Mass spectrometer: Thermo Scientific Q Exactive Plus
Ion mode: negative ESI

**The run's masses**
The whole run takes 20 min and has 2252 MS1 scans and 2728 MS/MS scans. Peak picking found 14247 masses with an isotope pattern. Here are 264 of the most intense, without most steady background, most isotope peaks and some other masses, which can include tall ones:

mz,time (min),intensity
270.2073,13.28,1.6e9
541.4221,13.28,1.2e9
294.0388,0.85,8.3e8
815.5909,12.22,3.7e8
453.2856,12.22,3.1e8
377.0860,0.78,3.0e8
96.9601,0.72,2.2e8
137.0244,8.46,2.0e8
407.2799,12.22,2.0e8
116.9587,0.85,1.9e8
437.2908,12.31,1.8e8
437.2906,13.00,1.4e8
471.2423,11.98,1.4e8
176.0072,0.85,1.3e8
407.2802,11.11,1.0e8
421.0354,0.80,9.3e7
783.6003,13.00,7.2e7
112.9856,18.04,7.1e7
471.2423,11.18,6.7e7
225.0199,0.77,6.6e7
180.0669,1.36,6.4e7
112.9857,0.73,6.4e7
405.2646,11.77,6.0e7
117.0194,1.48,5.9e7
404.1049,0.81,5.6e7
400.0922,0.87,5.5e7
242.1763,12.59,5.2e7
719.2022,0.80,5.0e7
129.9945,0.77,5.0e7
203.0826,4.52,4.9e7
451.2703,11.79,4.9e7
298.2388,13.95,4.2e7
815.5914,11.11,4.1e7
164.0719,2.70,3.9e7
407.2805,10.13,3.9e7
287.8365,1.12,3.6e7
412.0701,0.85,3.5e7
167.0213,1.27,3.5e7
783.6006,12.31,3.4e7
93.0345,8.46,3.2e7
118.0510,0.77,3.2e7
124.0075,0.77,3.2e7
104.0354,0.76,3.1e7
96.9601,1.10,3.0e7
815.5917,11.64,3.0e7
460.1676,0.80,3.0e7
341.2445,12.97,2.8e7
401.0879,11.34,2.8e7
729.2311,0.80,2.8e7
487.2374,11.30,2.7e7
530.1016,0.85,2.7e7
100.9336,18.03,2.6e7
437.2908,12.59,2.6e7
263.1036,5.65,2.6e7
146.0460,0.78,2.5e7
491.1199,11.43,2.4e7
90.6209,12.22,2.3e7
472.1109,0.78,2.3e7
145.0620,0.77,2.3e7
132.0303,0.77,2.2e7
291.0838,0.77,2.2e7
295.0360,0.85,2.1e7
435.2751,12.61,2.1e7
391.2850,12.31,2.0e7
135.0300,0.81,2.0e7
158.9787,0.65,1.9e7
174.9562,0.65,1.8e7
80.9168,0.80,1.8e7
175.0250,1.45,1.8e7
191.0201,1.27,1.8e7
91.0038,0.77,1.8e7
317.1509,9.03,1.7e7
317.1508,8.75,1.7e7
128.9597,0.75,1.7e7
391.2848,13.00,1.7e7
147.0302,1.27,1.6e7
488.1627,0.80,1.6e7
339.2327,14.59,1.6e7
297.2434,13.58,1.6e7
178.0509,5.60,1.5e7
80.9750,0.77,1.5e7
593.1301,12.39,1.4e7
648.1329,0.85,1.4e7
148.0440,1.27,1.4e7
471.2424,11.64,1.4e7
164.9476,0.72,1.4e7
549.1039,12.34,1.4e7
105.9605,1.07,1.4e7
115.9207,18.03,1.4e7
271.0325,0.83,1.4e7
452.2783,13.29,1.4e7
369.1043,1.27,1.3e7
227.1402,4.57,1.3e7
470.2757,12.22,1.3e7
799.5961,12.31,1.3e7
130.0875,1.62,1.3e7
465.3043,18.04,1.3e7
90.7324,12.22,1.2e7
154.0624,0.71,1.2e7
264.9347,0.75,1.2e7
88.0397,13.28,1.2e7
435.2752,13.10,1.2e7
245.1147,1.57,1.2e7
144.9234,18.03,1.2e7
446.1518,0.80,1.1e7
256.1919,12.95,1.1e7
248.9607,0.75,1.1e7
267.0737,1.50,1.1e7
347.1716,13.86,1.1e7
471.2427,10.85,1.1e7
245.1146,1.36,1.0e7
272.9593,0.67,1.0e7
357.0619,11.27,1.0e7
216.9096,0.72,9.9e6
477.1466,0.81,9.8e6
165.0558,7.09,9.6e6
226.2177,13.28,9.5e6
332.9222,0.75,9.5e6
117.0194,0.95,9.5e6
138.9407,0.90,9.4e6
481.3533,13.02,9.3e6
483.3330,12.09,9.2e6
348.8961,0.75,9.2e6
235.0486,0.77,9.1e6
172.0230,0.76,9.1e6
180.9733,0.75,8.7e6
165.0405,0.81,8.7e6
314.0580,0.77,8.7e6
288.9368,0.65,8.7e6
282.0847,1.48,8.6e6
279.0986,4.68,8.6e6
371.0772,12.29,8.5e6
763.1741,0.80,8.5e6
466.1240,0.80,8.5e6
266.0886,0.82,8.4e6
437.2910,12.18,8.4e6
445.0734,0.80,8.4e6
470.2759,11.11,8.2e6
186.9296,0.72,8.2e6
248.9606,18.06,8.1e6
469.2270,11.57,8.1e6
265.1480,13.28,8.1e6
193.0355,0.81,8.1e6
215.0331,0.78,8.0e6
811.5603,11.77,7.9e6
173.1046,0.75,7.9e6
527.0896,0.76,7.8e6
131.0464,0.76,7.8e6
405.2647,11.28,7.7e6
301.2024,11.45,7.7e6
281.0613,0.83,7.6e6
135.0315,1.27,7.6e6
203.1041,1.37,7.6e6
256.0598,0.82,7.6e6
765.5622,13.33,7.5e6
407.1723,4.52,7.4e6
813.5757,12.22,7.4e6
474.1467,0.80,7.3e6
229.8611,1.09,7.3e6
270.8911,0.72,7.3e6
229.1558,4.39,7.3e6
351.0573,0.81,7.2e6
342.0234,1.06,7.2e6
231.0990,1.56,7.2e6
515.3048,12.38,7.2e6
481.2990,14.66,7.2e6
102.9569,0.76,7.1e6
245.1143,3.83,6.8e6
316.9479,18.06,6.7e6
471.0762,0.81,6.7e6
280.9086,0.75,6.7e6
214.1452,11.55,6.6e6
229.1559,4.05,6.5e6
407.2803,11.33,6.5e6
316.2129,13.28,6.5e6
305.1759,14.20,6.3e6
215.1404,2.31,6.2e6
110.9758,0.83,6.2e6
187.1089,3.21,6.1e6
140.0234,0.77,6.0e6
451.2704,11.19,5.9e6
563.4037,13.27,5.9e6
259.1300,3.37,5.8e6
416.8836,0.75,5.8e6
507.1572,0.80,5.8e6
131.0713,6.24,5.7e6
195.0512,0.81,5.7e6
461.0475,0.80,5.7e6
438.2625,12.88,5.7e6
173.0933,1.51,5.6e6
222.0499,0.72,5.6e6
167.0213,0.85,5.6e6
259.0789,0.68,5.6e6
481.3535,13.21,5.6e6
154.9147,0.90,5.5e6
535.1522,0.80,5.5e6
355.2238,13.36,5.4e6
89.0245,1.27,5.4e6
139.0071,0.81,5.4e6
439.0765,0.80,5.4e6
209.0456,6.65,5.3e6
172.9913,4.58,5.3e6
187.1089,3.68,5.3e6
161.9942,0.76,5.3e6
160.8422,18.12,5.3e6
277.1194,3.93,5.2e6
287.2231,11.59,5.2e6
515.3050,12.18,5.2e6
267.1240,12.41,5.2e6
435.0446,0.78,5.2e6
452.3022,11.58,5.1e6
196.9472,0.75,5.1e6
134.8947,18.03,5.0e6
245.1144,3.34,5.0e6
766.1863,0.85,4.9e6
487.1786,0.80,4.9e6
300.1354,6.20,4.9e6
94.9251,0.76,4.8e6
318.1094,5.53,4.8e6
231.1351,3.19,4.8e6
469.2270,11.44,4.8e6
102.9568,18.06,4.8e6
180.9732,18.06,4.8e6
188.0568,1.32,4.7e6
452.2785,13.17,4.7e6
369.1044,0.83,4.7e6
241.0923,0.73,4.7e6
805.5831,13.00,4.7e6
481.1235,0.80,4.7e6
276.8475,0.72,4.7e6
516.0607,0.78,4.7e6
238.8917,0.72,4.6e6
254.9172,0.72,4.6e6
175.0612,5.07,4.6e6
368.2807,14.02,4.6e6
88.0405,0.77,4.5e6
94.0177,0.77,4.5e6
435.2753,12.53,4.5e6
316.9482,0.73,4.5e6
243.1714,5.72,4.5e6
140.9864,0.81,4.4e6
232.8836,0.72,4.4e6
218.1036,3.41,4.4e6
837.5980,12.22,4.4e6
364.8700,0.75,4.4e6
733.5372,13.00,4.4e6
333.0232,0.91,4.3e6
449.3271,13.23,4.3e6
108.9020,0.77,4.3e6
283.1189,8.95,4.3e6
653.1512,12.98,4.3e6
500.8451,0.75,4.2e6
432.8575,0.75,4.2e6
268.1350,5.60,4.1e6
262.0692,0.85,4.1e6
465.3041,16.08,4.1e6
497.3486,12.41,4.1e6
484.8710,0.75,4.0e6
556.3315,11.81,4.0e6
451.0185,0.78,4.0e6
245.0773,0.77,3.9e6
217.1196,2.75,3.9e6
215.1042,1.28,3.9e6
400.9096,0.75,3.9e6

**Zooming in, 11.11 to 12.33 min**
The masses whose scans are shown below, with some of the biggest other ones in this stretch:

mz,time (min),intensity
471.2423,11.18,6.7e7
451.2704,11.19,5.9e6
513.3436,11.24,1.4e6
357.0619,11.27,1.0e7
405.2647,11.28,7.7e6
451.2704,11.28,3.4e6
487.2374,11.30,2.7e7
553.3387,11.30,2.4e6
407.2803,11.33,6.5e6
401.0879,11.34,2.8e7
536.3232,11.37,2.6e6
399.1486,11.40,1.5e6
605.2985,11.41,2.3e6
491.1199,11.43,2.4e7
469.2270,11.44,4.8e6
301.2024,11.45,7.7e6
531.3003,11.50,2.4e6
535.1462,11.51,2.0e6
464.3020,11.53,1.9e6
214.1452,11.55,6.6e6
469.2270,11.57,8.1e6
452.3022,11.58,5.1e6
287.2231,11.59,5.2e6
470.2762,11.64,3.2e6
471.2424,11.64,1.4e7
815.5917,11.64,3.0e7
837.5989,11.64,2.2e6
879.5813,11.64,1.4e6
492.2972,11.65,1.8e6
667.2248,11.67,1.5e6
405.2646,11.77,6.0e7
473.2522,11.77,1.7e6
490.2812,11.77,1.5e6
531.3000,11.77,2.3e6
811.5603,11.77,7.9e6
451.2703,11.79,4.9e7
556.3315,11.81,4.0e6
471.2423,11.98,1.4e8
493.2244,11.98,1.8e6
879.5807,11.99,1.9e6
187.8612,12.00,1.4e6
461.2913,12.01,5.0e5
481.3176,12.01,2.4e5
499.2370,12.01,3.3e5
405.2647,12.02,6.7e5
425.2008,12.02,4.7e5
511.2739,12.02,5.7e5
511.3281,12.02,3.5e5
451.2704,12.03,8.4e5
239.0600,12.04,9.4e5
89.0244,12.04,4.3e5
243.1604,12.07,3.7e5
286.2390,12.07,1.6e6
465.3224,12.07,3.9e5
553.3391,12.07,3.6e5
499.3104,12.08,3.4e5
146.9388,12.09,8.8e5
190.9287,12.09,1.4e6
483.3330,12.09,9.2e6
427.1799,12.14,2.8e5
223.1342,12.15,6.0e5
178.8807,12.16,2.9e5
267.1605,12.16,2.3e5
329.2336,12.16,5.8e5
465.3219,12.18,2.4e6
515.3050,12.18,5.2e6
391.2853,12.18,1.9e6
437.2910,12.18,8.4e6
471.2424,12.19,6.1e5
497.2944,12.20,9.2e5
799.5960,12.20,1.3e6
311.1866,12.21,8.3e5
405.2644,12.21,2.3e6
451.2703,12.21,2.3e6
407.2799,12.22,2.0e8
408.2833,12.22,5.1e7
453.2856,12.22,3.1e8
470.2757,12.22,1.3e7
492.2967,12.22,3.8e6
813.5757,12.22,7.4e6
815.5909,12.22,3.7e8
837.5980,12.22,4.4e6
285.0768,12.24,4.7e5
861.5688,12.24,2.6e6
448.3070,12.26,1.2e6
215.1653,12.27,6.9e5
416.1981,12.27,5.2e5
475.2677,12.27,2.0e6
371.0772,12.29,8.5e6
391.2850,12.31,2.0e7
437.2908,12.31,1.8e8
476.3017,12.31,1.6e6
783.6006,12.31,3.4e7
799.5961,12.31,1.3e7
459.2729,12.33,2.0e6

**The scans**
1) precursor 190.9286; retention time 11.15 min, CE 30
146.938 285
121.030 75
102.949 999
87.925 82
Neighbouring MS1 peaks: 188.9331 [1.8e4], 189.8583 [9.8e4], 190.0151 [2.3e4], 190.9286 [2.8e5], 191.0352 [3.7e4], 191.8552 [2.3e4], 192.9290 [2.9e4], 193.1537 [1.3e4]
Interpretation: Reads as inorganic or metal-containing ion. (p = 0.80)

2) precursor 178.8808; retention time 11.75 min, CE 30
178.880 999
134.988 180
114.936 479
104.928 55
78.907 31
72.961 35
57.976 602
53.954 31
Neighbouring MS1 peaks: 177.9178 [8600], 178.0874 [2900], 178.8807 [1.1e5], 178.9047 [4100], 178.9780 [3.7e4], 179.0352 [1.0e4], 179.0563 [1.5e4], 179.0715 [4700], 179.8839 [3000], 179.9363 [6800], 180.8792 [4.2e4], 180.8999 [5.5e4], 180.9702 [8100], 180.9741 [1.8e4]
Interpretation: Reads as inorganic or metal-containing ion. (p = 0.80)

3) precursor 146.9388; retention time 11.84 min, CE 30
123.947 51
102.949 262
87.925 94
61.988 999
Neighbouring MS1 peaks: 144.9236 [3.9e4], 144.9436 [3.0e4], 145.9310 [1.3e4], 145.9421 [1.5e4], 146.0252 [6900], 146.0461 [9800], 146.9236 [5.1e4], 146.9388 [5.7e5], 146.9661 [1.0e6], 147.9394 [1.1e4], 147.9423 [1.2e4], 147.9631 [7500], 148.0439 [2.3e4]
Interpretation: Reads as inorganic or metal-containing ion. (p = 0.80) The spectrum may be mixed.

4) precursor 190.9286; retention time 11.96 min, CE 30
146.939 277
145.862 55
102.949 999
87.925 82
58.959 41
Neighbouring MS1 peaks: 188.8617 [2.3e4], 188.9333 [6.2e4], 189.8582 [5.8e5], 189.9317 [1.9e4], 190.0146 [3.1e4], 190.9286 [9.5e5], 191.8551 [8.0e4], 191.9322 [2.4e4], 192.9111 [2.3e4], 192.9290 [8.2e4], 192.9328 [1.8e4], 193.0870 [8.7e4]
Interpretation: Reads as inorganic or metal-containing ion. (p = 0.80)

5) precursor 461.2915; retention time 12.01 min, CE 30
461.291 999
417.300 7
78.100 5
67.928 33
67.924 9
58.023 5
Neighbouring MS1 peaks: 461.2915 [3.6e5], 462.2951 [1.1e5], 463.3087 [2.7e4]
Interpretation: Ion formula probably C27H41O6-. A better scan would help confirm this.

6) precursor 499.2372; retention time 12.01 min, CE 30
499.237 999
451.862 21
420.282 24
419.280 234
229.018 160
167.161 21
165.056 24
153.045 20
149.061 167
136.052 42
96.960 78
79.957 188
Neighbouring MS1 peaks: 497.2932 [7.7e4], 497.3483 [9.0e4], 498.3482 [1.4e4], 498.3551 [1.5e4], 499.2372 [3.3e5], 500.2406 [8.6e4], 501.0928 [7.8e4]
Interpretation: Composition C25H39O8S-; not identified further. (p = 0.99).
Peak formulas, by exact mass:
499.237: precursor
419.280: C25H39O5-
229.018: C9H9O5S-
165.056: C9H9O3-
149.061: C9H9O2-
136.052: C8H8O2-•
96.960: HO4S-

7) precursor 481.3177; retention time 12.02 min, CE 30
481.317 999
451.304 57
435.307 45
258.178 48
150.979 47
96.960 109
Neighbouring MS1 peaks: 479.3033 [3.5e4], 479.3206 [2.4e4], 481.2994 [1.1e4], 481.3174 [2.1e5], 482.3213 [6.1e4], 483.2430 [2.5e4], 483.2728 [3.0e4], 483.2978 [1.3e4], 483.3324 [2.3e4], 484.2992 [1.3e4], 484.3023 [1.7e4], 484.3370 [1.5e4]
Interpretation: Ion formula probably C27H45O7-.

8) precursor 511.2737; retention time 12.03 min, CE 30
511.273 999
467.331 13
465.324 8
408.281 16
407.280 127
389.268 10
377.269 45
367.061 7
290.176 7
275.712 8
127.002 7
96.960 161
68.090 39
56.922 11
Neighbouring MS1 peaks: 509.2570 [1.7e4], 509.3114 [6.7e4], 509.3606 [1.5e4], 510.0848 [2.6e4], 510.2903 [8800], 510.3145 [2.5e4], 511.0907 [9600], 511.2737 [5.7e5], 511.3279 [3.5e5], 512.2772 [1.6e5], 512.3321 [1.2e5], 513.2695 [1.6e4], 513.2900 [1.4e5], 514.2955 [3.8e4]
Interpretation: Likely formula C27H44O7S ([M-H]-, ion C27H43O7S-). (p = 0.94). Class: Steroids and steroid derivatives.
Peak formulas, by exact mass:
511.273: precursor
407.280: C24H39O5-
389.268: C24H37O4-
377.269: C23H37O4-
96.960: HO4S-
Candidates for C27H44O7S [M-H]-, with the chance of each:
0.34 eurysterol B sulfonic acid, CC(C)CC=CC(C)C1CCC2C1(C)CCC1C23CC(O)C2(O)CC(OS(=O)(=O)O)CCC12CO3
0.11 CC(C)C(O)C(=O)CC(C)C1CCC2C3CC(O)C4CC(OS(=O)(=O)O)CCC4(C)C3=CCC12C
0.10 CC(C)CC(=O)CC(C)(O)C1CCC2C3CC(O)C4CC(OS(=O)(=O)O)CCC4(C)C3=CCC21C
0.08 CC(C)CC1OC1C(C)C1CCC2C3=CCC4C(OS(=O)(=O)O)C(O)C(O)CC4(C)C3CCC21C
0.37 other

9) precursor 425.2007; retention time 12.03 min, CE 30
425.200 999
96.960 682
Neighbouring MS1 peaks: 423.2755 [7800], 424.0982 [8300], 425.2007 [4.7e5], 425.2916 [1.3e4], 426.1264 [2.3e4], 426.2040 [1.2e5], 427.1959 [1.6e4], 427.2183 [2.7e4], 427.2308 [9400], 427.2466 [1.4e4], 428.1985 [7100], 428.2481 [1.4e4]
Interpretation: Likely formula C22H34O6S ([M-H]-, ion C22H33O6S-). (p = 0.96).
Peak formulas, by exact mass:
425.200: precursor
96.960: HO4S-

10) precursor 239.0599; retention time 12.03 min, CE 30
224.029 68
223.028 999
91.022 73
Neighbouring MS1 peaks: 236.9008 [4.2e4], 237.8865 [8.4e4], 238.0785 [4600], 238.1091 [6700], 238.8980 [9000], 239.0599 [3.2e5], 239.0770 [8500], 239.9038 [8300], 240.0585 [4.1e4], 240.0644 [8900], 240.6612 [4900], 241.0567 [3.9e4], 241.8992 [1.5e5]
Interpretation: Formula only (level 4): C8H16O6S, [M-H]-.
Peak formulas, by exact mass:
223.028: C7H11O6S-
91.022: C3H7OS-

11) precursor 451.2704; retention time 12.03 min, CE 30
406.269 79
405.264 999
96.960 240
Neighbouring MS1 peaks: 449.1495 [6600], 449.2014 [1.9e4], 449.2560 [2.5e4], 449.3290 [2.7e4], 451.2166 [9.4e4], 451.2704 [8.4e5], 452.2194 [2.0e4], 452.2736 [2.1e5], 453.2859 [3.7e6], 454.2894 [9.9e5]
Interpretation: Composition C25H39O7-; not identified further. (p = 0.98). Class: Steroids and steroid derivatives.
Peak formulas, by exact mass:
405.264: C24H37O5-

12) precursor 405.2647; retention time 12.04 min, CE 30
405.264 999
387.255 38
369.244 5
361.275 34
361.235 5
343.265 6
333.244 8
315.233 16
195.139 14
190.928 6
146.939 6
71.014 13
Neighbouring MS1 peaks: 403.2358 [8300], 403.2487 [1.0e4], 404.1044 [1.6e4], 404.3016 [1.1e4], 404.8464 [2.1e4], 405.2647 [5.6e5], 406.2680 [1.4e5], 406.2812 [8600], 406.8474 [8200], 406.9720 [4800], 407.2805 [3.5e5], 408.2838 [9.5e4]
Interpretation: Composition C24H37O5-; not identified further. (p = 1.00).
Peak formulas, by exact mass:
405.264: precursor
387.255: C24H35O4-
369.244: C24H33O3-
361.275: C23H37O3-
343.265: C23H35O2-
333.244: C21H33O3-
315.233: C21H31O2-
195.139: C12H19O2-
71.014: C3H3O2-

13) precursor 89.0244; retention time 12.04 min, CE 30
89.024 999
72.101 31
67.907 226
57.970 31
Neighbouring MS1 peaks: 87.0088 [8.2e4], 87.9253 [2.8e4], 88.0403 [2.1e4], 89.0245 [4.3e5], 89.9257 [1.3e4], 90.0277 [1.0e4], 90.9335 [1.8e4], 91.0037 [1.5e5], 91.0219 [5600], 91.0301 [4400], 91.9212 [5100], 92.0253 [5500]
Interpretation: Ion formula probably C3H5O3-.

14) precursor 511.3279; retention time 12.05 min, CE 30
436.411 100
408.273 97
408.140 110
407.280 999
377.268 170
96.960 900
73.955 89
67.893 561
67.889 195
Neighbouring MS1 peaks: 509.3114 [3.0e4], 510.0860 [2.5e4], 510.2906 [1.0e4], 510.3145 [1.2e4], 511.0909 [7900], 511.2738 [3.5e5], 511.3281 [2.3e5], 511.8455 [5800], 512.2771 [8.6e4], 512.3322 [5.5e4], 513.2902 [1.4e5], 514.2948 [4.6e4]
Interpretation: Ion formula probably C28H47O8-. The spectrum may be mixed.

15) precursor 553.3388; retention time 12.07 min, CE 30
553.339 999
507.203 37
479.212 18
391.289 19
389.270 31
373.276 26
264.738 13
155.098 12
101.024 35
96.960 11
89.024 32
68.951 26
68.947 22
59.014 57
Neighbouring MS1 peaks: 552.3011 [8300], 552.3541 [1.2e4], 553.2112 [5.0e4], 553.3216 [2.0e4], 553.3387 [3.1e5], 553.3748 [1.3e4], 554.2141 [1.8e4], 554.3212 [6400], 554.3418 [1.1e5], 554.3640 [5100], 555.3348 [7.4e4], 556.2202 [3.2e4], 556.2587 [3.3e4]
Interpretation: Ion formula probably C30H49O9-. (p = 0.79).
Peak formulas, by exact mass:
553.339: precursor
389.270: C24H37O4-
373.276: C24H37O3-
101.024: C4H5O3-
89.024: C3H5O3-
59.014: C2H3O2-
Candidates for C30H50O9 [M-H]-, with the chance of each:
0.12 6-(16-Mannosyl-heptadecanyl)-salicylic, CC(CCCCCCCCCCCCCCCc1cccc(O)c1C(=O)O)OC1OC(CO)C(O)C(O)C1O
0.88 other

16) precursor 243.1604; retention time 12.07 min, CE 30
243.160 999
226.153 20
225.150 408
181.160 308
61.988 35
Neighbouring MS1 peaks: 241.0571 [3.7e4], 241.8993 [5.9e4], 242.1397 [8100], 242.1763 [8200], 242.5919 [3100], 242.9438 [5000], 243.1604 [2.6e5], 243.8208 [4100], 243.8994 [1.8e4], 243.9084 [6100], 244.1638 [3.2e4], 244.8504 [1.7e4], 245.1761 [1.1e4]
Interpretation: [M-H]- of C13H24O4; probably Brassylic acid, O=C(O)CCCCCCCCCCCC(=O)O or a near isomer. (p = 0.85). Class: Fatty Acyls.
Peak formulas, by exact mass:
243.160: precursor
225.150: C13H21O3-
181.160: C12H21O-

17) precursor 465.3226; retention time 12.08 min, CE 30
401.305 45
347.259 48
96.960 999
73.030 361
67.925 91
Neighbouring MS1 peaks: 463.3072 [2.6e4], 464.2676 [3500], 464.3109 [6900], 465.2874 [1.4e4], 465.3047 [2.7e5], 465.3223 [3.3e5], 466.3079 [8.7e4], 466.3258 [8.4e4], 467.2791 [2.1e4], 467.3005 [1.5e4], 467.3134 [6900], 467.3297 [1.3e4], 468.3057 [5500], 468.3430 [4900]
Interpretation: Ion formula probably C27H45O6-. Another ion of the same compound would help confirm this.

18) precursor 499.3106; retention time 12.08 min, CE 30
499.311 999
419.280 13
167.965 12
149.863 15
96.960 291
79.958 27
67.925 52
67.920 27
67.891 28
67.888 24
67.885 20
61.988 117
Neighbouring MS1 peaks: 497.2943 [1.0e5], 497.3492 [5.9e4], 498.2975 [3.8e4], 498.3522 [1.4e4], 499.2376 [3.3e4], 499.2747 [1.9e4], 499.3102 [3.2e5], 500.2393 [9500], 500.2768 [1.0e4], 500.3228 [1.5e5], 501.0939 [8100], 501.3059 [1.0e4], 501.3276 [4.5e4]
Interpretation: Composition C27H47O6S-; not identified further. (p = 0.96). Class: Steroids and steroid derivatives. A better scan would help confirm this.
Peak formulas, by exact mass:
499.311: precursor
419.280: C25H39O5-
96.960: HO4S-

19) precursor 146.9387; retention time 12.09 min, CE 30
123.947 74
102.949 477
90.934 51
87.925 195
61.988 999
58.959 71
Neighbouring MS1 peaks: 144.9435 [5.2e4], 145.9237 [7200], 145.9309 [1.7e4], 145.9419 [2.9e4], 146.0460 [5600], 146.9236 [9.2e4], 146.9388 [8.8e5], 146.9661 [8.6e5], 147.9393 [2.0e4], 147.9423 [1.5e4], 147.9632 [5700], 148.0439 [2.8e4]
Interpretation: Reads as inorganic or metal-containing ion. (p = 0.80) The spectrum may be mixed.

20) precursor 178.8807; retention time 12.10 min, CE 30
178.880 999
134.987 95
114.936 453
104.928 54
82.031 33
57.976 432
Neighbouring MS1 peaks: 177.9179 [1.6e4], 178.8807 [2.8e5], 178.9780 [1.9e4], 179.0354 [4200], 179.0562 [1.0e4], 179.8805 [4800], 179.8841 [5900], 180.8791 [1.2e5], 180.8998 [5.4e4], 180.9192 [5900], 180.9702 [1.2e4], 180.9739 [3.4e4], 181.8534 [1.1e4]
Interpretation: Reads as inorganic or metal-containing ion. (p = 0.80)

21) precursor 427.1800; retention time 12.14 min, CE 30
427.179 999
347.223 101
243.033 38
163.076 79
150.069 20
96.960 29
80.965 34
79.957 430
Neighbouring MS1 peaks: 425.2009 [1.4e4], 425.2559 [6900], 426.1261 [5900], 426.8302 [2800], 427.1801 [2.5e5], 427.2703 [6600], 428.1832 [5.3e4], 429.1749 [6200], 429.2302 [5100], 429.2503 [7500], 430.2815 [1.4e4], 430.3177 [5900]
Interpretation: Likely formula C21H32O7S ([M-H]-, ion C21H31O7S-). (p = 0.98).
Peak formulas, by exact mass:
427.179: precursor
347.223: C21H31O4-
243.033: C10H11O5S-
163.076: C10H11O2-
96.960: HO4S-
80.965: HO3S-
Candidates for C21H32O7S [M-H]-, with the chance of each:
0.19 Cc1c(C)c2c(c(C)c1OS(=O)(=O)O)CCC(C)(CCCC(C)CCC(=O)O)O2 (in silico)
0.81 other

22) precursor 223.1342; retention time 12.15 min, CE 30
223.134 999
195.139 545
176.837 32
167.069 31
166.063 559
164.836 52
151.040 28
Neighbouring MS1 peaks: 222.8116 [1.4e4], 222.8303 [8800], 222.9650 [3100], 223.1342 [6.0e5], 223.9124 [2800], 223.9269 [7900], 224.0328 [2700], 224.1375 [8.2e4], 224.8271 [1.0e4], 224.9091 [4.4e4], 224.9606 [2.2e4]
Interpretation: Likely formula C13H20O3 ([M-H]-, ion C13H19O3-). (p = 0.99).
Peak formulas, by exact mass:
223.134: precursor
195.139: C12H19O2-
166.063: C9H10O3-•
151.040: C8H7O3-

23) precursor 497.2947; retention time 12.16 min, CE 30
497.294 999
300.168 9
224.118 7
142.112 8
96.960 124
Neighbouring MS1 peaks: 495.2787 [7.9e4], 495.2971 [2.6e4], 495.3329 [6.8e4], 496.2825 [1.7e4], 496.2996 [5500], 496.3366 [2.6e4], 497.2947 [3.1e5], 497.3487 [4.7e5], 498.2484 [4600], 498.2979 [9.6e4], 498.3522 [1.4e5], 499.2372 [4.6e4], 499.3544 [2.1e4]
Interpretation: Ion formula probably C27H45O6S-. (p = 0.62) Class: Steroids and steroid derivatives. The spectrum may be mixed.
Peak formulas, by exact mass:
497.294: precursor
96.960: HO4S-
Candidates for C27H46O6S [M-H]-, with the chance of each:
0.07 CC(C)C(CCC(C)C1CCC2C3C(O)CC4CC(=O)CCC4(C)C3CCC12C)OS(=O)(=O)O (in silico)
0.06 CC(COS(=O)(=O)O)C(=O)CCC(C)C1CCC2C3C(O)CC4CCCCC4(C)C3CCC12C
0.05 CC(C)CCCC(CO)C1CCC2C3CC=C4C(O)C(OS(=O)(=O)O)CCC4(C)C3CCC12C
0.05 C=C(C)CCCC(COS(=O)(=O)O)C1CCC2C3CCC4C(O)C(O)CCC4(C)C3CCC12C
0.04 CC(C)CCCC(COS(=O)(=O)O)C1CCC2C3CC=C4C(O)C(O)CCC4(C)C3CCC12C
0.73 other

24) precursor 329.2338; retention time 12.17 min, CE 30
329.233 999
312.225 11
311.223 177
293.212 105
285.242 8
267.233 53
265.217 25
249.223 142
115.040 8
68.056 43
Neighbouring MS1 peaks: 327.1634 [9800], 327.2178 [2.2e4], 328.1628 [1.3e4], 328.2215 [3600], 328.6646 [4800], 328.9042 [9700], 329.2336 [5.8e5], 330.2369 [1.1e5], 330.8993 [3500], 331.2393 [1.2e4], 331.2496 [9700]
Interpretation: Likely formula C18H34O5 ([M-H]-, ion C18H33O5-). (p = 0.97). Class: Fatty Acyls.
Peak formulas, by exact mass:
329.233: precursor
311.223: C18H31O4-
293.212: C18H29O3-
267.233: C17H31O2-
265.217: C17H29O2-
249.223: C17H29O-
115.040: C5H7O3-

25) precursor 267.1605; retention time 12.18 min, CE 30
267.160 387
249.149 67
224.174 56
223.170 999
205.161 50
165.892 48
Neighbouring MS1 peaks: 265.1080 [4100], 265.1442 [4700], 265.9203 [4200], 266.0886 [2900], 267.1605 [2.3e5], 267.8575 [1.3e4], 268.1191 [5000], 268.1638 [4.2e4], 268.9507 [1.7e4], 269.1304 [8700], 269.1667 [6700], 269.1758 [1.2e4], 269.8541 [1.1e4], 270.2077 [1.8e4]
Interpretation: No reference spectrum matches. Candidate ion formulas, none certain: C15H23O4- 0.93. The first would be C15H24O4 as [M-H]-. Assuming C15H23O4-: fragments: 249.149 C15H21O3-, 223.170 C14H23O2-. Mass differences fit CO2 to 223.170.

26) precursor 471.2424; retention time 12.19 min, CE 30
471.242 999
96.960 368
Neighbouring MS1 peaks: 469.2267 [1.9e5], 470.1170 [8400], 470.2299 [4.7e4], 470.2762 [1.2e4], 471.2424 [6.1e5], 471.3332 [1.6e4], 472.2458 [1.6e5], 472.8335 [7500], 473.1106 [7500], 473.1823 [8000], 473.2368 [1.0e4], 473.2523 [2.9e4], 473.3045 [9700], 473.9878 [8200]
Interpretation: Likely formula C24H40O7S ([M-H]-, ion C24H39O7S-). (p = 0.74). Class: Steroids and steroid derivatives.
Peak formulas, by exact mass:
471.242: precursor
96.960: HO4S-
Candidates for C24H40O7S [M-H]-, with the chance of each:
0.28 Ursodeoxycholic acid 3-sulfate, CC(CCC(=O)O)C1CCC2C3C(O)CC4CC(OS(=O)(=O)O)CCC4(C)C3CCC12C
0.08 CC(CCC(=O)O)C1CCC2C3CCC4CC(O)(OS(=O)(=O)O)CCC4(C)C3CCC12C
0.08 Chenodeoxycholic acid sulfate, CC(CCC(=O)O)C1CCC2C3C(OS(=O)(=O)O)CC4CC(O)CCC4(C)C3CCC12C
0.05 CC(CCC(=O)O)C1CCC2C3CCC4CC(OS(=O)(=O)O)CCC4(C)C3CC(O)C12C
0.51 other

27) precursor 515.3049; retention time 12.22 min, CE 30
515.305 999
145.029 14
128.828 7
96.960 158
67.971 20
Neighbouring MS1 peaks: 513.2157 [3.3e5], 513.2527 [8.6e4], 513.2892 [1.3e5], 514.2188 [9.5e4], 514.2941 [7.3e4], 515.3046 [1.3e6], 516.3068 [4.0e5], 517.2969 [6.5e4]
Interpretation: Likely formula C27H48O7S ([M-H]-, ion C27H47O7S-). (p = 0.87). Class: Steroids and steroid derivatives. A better scan would help confirm this.
Peak formulas, by exact mass:
515.305: precursor
145.029: C9H5O2-
96.960: HO4S-
Candidates for C27H48O7S [M-H]-, with the chance of each:
0.12 CC(CO)CCCC(C)C1CCC2C3C(O)CC4C(O)C(OS(=O)(=O)O)CCC4(C)C3CCC12C
0.09 CC(CCCC(C)C1CCC2C3C(O)CC4C(O)C(O)CCC4(C)C3CCC12C)COS(=O)(=O)O
0.05 CC(C)C(CCC(C)C1CC(O)C2C3CC(O)C4CC(O)CCC4(C)C3CCC12C)OS(=O)(=O)O
0.04 CC(CCCC(C)C1CCC2C1(C)CCC1C3(C)CCC(O)CC3CC(O)C12O)COS(=O)(=O)O
0.70 other

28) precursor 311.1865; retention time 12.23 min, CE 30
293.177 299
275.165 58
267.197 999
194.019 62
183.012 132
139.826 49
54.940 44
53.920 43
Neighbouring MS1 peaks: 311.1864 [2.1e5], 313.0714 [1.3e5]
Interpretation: Likely formula C17H28O5 ([M-H]-, ion C17H27O5-). (p = 0.96).
Peak formulas, by exact mass:
293.177: C17H25O4-
275.165: C17H23O3-
267.197: C16H27O3-
Candidates for C17H28O5 [M-H]-, with the chance of each:
0.35 11-(2-hydroxy-3,4-dimethyl-5-oxofuran-2-yl)undecanoic acid, CC1=C(C)C(O)(CCCCCCCCCCC(=O)O)OC1=O
0.65 other

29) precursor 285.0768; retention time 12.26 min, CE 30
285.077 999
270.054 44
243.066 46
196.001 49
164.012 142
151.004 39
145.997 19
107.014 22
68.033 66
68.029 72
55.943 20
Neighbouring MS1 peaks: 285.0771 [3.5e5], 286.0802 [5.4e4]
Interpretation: Tentatively isosakuranetin, COc1ccc(C2CC(=O)c3c(O)cc(O)cc3O2)cc1 (C16H14O5, [M-H]-). (p = 0.61). Class: Flavonoids.
Peak formulas, by exact mass:
285.077: precursor
270.054: C15H10O5-•
243.066: C14H11O4-
Candidates for C16H14O5 [M-H]-, with the chance of each:
0.61 isosakuranetin, COc1ccc(C2CC(=O)c3c(O)cc(O)cc3O2)cc1
0.10 2,3-dihydrobiochanin A, COc1ccc(C2COc3cc(O)cc(O)c3C2=O)cc1
0.07 COc1cccc(C2CC(=O)c3c(O)cc(O)cc3O2)c1
0.03 5,6-Dihydroxy-4'-methoxyflavanone, COc1ccc(C2CC(=O)c3c(ccc(O)c3O)O2)cc1
0.03 6,8-dihydroxy-2-(4-methoxyphenyl)-2,3-dihydrochromen-4-one, COc1ccc(C2CC(=O)c3cc(O)cc(O)c3O2)cc1
0.16 other

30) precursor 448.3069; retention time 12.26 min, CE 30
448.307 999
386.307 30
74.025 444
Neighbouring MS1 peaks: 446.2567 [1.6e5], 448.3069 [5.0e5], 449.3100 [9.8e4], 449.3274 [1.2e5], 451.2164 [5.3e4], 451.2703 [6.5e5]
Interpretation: [M-H]- of C26H43NO5: Glycoursodeoxycholic acid, CC(CCC(=O)NCC(=O)O)C1CCC2C3C(O)CC4CC(O)CCC4(C)C3CCC12C, or an isomer much like it. (p = 0.95). Class: Steroids and steroid derivatives.
Peak formulas, by exact mass:
448.307: precursor
386.307: C25H40NO2-
74.025: C2H4NO2-

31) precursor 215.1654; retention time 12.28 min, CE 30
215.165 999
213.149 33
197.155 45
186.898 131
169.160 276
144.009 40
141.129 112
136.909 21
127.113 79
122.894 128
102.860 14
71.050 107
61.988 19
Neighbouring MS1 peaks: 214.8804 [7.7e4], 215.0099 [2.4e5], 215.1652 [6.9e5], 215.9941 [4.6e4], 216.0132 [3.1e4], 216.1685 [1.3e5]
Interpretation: Composition C12H23O3-; not identified further. (p = 1.00).
Peak formulas, by exact mass:
215.165: precursor
197.155: C12H21O2-
169.160: C11H21O-
141.129: C9H17O-
127.113: C8H15O-
71.050: C4H7O-

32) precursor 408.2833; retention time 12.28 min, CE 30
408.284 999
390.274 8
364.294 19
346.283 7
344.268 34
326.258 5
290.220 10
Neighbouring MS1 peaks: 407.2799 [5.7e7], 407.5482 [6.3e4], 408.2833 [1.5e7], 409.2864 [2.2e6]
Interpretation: Ion formula probably C24H39O5-. What was isolated is the M+1 isotope of that ion.

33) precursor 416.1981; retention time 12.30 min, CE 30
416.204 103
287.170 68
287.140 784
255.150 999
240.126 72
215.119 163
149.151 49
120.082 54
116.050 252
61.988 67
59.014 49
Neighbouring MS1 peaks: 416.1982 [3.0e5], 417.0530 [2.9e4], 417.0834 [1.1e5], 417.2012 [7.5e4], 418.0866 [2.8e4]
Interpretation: Likely formula C25H27N3O3 ([M-H]-, ion C25H26N3O3-). (p = 0.93).
Peak formulas, by exact mass:
287.140: C16H19N2O3-
255.150: C16H19N2O-
215.119: C13H15N2O-
120.082: C8H10N-
116.050: C8H6N-
59.014: C2H3O2-

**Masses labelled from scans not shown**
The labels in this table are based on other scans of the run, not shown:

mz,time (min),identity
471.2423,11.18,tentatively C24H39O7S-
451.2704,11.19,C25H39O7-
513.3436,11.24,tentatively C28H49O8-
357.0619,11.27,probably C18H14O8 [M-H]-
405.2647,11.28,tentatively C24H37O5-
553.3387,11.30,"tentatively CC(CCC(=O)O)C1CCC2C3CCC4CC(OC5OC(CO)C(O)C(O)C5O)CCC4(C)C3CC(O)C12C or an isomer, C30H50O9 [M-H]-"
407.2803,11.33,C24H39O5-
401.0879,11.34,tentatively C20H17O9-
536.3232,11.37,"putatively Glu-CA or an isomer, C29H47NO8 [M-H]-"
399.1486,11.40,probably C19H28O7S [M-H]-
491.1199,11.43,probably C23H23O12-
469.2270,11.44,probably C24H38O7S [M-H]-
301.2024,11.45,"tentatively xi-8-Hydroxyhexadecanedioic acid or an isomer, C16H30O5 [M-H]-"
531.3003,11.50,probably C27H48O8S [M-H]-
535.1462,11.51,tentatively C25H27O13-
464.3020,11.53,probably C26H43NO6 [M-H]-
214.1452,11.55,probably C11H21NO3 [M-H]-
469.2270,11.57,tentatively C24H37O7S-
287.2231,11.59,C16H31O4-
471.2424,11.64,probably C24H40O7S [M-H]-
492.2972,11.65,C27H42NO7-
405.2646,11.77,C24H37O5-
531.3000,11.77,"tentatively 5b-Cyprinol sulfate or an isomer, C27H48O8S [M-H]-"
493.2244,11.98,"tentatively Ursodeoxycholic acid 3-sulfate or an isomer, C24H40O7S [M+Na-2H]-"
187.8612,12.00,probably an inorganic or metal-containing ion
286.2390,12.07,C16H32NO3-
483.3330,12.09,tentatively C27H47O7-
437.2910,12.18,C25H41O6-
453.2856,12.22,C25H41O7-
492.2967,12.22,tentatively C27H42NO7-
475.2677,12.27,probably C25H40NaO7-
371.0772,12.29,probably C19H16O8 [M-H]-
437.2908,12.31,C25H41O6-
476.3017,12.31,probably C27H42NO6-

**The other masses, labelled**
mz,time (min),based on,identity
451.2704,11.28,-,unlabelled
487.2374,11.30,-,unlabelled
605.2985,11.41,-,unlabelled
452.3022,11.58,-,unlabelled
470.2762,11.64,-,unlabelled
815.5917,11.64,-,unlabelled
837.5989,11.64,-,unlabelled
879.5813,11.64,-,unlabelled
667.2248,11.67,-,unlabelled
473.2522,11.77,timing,probably [M-H+HCOONa]- of the molecule that gives 405.2646 (C24H38O5)
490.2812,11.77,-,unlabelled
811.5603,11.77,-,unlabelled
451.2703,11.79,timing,probably [M+HCOO]- of the molecule that gives 405.2646 (C24H38O5)
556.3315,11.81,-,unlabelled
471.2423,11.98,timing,probably [M-H]- of the molecule that gives 493.2244 (tentatively Ursodeoxycholic acid 3-sulfate or an isomer)
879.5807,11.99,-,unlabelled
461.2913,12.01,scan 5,tentatively C27H41O6-
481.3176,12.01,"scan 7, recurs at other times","tentatively C27H45O7- (perhaps background, or a peak's tail)"
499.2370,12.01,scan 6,C25H39O8S-
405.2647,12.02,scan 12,C24H37O5-
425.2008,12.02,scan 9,probably C22H34O6S [M-H]-
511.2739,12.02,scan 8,probably C27H44O7S [M-H]-
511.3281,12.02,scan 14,tentatively C28H47O8- (the spectrum may be mixed)
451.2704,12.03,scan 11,C25H39O7-
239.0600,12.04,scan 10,probably C8H16O6S [M-H]-
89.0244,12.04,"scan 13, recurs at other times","tentatively C3H5O3- (perhaps background, or a peak's tail)"
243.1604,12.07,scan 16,"likely Brassylic acid or an isomer, C13H24O4 [M-H]-, usually a lab contaminant"
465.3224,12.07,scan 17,tentatively C27H45O6-
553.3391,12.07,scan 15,tentatively C30H49O9-
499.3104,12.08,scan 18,probably C27H47O6S-
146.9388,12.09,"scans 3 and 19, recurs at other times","probably an inorganic or metal-containing ion (perhaps background, or a peak's tail)"
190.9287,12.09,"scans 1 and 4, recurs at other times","probably an inorganic or metal-containing ion (perhaps background, or a peak's tail)"
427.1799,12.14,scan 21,probably C21H32O7S [M-H]-
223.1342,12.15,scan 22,probably C13H20O3 [M-H]-
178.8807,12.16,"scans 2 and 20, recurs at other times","probably an inorganic or metal-containing ion (perhaps background, or a peak's tail)"
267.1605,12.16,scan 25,unlabelled
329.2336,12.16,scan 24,probably C18H34O5 [M-H]-
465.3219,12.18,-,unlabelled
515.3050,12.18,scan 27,probably C27H48O7S [M-H]-
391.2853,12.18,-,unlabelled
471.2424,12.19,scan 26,probably C24H40O7S [M-H]-
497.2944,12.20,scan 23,tentatively C27H45O6S- (the spectrum may be mixed)
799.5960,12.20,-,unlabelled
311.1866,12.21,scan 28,probably C17H28O5 [M-H]-
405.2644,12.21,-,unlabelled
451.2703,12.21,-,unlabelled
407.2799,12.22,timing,probably [M-H]- of the molecule that gives 453.2856 (C24H40O5)
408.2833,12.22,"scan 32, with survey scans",probably an isotope peak of 407.2799
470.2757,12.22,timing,probably [M+NO3]- of the molecule that gives 453.2856 (C24H40O5)
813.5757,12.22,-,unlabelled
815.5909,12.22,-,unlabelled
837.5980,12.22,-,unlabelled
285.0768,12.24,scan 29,"tentatively isosakuranetin, C16H14O5 [M-H]-"
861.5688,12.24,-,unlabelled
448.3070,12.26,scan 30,"Glycoursodeoxycholic acid or an isomer, C26H43NO5 [M-H]-"
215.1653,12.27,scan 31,C12H23O3-
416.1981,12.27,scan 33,probably C25H27N3O3 [M-H]-
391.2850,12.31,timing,probably [M-H]- of the molecule that gives 437.2908 (C24H40O4)
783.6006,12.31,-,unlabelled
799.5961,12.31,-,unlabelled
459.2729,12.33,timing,probably [M-H+HCOONa]- of the molecule that gives 437.2908 (C24H40O4)

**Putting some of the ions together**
- At 11.77 min, 3 masses probably come from one molecule, C24H38O5: 405.2646 [M-H]-, 451.2703 [M+HCOO]- and 473.2522 [M-H+HCOONa]-.
- At 11.98 min, 2 masses probably come from one molecule, tentatively Ursodeoxycholic acid 3-sulfate or an isomer (C24H40O7S): 493.2244 [M+Na-2H]- and 471.2423 [M-H]-.
- At 12.22 min, 3 masses probably come from one molecule, C24H40O5: 453.2856 [M+HCOO]-, 407.2799 [M-H]- and 470.2757 [M+NO3]-.
- At 12.31 min, 3 masses probably come from one molecule, C24H40O4: 437.2908 [M+HCOO]-, 391.2850 [M-H]- and 459.2729 [M-H+HCOONa]-.